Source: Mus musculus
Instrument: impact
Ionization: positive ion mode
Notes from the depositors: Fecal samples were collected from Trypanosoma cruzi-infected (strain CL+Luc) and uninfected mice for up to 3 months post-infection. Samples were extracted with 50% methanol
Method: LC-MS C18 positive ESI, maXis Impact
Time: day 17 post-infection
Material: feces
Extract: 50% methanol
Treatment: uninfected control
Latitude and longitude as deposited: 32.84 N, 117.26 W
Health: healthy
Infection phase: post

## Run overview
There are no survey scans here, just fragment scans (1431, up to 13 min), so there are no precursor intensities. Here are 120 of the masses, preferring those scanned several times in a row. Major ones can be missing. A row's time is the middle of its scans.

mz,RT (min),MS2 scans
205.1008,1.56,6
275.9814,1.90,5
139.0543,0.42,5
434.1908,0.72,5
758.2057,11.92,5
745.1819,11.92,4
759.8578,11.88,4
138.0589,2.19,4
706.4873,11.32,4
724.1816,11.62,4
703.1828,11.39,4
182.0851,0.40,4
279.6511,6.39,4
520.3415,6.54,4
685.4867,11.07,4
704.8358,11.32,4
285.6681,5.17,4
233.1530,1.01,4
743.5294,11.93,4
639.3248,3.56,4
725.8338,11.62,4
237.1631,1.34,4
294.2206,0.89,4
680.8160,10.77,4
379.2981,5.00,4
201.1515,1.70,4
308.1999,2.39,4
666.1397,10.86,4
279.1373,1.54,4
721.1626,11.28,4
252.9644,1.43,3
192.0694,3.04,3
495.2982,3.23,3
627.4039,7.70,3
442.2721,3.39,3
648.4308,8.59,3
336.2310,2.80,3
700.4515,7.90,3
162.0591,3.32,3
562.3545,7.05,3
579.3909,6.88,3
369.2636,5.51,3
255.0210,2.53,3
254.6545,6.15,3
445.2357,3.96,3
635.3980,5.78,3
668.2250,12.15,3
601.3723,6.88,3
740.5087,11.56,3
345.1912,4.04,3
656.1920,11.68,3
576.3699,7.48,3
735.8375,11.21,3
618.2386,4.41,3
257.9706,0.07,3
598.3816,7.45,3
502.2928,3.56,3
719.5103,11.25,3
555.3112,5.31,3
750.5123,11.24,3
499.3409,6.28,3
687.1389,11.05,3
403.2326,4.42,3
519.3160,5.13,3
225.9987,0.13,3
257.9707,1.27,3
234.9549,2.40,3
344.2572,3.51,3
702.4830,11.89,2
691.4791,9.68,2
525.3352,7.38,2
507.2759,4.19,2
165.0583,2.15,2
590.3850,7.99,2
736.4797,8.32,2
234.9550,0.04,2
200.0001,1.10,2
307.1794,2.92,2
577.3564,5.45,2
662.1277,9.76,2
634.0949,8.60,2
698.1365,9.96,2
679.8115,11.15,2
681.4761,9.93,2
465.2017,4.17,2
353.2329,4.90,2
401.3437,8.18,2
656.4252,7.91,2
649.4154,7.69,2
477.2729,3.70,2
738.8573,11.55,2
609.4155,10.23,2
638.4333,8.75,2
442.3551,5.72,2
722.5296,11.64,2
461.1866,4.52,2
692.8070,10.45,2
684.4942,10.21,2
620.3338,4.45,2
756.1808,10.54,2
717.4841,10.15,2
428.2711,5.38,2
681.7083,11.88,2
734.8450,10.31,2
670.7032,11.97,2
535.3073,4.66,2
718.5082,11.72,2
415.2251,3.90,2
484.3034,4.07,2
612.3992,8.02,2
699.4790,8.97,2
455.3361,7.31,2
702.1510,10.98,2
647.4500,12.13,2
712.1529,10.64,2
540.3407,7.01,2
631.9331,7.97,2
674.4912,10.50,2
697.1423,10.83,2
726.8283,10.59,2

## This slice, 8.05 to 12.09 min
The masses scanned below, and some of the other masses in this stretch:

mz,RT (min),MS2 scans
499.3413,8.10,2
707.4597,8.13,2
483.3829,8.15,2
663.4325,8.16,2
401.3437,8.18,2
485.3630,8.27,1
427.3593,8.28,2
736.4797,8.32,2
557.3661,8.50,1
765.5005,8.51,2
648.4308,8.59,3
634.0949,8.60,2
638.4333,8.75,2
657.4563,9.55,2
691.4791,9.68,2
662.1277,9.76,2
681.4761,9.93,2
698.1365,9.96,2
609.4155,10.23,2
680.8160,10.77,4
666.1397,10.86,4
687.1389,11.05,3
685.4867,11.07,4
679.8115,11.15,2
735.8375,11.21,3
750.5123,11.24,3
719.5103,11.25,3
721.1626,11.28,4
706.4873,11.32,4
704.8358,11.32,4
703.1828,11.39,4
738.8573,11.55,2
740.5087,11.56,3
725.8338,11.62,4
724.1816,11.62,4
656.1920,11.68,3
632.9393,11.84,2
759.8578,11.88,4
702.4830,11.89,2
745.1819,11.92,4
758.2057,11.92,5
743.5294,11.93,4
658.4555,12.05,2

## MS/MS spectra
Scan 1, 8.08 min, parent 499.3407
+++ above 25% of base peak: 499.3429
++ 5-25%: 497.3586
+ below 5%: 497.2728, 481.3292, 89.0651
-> Tentative composition C29H48NaO5+. A better scan would help confirm this.

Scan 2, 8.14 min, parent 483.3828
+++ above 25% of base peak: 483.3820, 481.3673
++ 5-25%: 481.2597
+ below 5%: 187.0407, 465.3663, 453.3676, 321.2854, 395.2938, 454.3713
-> Tentative composition C30H52NaO3+. A better scan would help confirm this.

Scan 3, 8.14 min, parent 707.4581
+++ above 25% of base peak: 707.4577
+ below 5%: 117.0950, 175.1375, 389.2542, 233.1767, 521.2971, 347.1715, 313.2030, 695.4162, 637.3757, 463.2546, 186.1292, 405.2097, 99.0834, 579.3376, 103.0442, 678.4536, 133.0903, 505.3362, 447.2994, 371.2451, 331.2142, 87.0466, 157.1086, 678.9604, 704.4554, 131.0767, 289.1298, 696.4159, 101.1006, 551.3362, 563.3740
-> Tentative composition C34H68NaO13+. A better scan would help confirm this.

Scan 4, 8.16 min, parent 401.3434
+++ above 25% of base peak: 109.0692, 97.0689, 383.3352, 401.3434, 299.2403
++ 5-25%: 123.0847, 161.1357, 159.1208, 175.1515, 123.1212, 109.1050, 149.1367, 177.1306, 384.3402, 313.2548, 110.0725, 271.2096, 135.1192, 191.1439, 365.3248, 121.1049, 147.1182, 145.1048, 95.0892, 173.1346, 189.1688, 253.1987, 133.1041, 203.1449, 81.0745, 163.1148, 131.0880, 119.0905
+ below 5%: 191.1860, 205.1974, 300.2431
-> Ion C27H45O2+, likely [M+H]+ of C27H44O2; structure open. Some main peaks are unassigned, so the spectrum may be mixed.

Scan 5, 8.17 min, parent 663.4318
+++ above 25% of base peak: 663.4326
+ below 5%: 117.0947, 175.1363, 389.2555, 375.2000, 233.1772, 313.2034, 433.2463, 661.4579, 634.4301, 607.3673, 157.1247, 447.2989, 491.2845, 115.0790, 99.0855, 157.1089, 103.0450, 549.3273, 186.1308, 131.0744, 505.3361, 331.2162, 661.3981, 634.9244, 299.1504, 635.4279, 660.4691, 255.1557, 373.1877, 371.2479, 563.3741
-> Precursor loses C4H8 to 607.3673.

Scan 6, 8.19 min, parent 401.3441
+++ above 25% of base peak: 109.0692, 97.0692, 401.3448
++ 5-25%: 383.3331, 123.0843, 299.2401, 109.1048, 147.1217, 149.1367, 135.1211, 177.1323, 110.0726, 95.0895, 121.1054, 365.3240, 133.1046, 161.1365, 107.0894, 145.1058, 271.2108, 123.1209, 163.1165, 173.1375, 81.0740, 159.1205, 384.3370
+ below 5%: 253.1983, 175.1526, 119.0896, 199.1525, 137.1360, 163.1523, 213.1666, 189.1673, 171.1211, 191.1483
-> Ion C27H45O2+, likely [M+H]+ of C27H44O2; structure open. Some main peaks are unassigned, so the spectrum may be mixed.

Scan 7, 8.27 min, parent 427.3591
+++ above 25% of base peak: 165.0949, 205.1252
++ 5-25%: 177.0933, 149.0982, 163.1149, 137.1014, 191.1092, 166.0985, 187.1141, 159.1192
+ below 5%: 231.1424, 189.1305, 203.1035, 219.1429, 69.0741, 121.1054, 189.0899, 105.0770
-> Tentative composition C29H47O2+. A better scan would help confirm this. Some main peaks are unassigned, so the spectrum may be mixed.

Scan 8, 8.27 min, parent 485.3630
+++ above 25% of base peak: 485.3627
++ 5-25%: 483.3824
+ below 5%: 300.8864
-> Composition C29H50NaO4+; not identified further. This ion alone may not settle the call.

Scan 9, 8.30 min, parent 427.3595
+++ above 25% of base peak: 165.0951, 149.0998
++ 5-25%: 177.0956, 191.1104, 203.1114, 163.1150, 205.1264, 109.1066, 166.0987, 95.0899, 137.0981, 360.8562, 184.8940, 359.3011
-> Composition C29H47O2+; not identified further. A better scan would help confirm this. Some main peaks are unassigned, so the spectrum may be mixed.

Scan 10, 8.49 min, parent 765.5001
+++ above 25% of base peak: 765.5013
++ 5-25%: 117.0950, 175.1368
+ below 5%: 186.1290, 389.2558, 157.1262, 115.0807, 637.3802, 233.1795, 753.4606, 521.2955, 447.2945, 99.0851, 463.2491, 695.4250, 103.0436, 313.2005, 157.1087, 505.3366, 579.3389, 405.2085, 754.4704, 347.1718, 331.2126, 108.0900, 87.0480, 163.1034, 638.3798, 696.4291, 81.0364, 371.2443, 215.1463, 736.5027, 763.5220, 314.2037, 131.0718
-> Not annotated.

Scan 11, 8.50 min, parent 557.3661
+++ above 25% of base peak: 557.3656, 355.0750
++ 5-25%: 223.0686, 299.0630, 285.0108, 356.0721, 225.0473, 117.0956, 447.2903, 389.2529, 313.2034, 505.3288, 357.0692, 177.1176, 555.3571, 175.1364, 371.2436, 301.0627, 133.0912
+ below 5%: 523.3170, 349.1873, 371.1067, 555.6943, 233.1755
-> Reads as siloxane background ion.

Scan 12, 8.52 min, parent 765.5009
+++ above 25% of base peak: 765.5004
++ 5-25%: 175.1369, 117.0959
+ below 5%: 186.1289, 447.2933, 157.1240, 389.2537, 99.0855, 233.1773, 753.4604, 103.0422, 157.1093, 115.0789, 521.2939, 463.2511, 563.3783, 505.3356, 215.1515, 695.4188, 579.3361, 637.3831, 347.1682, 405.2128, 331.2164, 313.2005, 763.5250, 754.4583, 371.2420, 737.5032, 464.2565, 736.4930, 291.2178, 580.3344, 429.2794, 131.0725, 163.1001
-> No confident match or formula.

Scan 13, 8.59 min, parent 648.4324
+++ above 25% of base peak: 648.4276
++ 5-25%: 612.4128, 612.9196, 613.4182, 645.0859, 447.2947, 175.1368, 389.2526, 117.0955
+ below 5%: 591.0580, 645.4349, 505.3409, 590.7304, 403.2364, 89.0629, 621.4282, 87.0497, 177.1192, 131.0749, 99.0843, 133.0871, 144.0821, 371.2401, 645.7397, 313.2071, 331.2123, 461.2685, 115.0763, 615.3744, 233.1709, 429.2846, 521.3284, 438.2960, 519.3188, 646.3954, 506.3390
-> Precursor loses 2 H2O to 612.4128.

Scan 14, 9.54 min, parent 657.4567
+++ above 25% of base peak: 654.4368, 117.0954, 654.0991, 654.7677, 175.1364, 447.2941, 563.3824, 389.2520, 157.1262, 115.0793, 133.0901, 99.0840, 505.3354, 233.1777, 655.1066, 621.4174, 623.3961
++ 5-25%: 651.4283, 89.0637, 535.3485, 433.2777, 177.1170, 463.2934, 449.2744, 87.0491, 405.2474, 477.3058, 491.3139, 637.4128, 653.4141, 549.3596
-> Tentative composition C34H66NaO10+. This spectrum alone may not be enough to confirm it. Some main peaks are unassigned, so the spectrum may be mixed.

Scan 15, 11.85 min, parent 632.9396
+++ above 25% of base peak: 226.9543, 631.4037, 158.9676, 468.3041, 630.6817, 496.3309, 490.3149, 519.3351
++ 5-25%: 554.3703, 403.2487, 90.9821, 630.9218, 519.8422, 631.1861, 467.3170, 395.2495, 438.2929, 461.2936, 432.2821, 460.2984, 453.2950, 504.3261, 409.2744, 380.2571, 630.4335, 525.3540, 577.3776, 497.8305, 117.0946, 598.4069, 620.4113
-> Reads as inorganic or metal-containing ion. A better scan would help confirm this.

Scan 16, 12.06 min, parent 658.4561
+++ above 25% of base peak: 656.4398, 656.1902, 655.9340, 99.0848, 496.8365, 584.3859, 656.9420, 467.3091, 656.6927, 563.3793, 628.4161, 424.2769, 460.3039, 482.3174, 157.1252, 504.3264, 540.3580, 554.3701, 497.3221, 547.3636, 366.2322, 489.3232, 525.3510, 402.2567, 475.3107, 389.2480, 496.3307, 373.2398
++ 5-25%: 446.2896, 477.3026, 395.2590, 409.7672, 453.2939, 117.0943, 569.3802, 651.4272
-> Tentative composition C35H64NO10+.

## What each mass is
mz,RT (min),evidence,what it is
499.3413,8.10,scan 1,tentatively C29H48NaO5+
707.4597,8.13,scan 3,tentatively C34H68NaO13+
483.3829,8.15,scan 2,tentatively C30H52NaO3+
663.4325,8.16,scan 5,unknown
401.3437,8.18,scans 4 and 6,probably C27H44O2 [M+H]+ (the spectrum may be mixed)
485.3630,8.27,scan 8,probably C29H50NaO4+
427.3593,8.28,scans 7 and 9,tentatively C29H47O2+ (the spectrum may be mixed)
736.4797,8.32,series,"likely a PEG-type polymer or detergent, in a series 44.026 Da apart in neutral mass"
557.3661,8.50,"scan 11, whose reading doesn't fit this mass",unknown
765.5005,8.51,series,"likely a PEG-type polymer or detergent, in a series 44.026 Da apart in neutral mass"
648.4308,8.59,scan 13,unknown
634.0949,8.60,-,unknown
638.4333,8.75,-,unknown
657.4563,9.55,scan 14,"tentatively C34H66NaO10+ (the spectrum may be mixed), in a PEG-type series, so probably a contaminant"
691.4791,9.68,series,"likely a PEG-type polymer or detergent, in a series 44.026 Da apart in neutral mass"
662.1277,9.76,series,"likely a PEG-type polymer or detergent, in a series 44.026 Da apart in neutral mass"
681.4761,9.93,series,"likely a PEG-type polymer or detergent, in a series 44.026 Da apart in neutral mass"
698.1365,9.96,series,"likely a PEG-type polymer or detergent, in a series 44.026 Da apart in neutral mass"
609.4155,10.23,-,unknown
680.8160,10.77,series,"likely a PEG-type polymer or detergent, in a series 44.026 Da apart in neutral mass"
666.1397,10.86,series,"likely a PEG-type polymer or detergent, in a series 44.026 Da apart in neutral mass"
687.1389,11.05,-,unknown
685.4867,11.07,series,"likely a PEG-type polymer or detergent, in a series 44.026 Da apart in neutral mass"
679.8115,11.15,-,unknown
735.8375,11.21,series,"likely a PEG-type polymer or detergent, in a series 44.026 Da apart in neutral mass"
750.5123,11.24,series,"likely a PEG-type polymer or detergent, in a series 44.026 Da apart in neutral mass"
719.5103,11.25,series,"likely a PEG-type polymer or detergent, in a series 44.026 Da apart in neutral mass"
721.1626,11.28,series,"likely a PEG-type polymer or detergent, in a series 44.026 Da apart in neutral mass"
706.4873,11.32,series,"likely a PEG-type polymer or detergent, in a series 44.026 Da apart in neutral mass"
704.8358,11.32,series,"likely a PEG-type polymer or detergent, in a series 44.026 Da apart in neutral mass"
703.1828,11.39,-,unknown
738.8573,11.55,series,"likely a PEG-type polymer or detergent, in a series 44.026 Da apart in neutral mass"
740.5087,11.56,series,"likely a PEG-type polymer or detergent, in a series 44.026 Da apart in neutral mass"
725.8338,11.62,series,"likely a PEG-type polymer or detergent, in a series 44.026 Da apart in neutral mass"
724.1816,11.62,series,"likely a PEG-type polymer or detergent, in a series 44.026 Da apart in neutral mass"
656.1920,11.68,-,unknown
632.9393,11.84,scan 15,probably an inorganic or metal-containing ion
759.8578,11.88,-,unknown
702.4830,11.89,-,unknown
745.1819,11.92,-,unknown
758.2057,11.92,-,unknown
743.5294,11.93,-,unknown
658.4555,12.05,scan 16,tentatively C35H64NO10+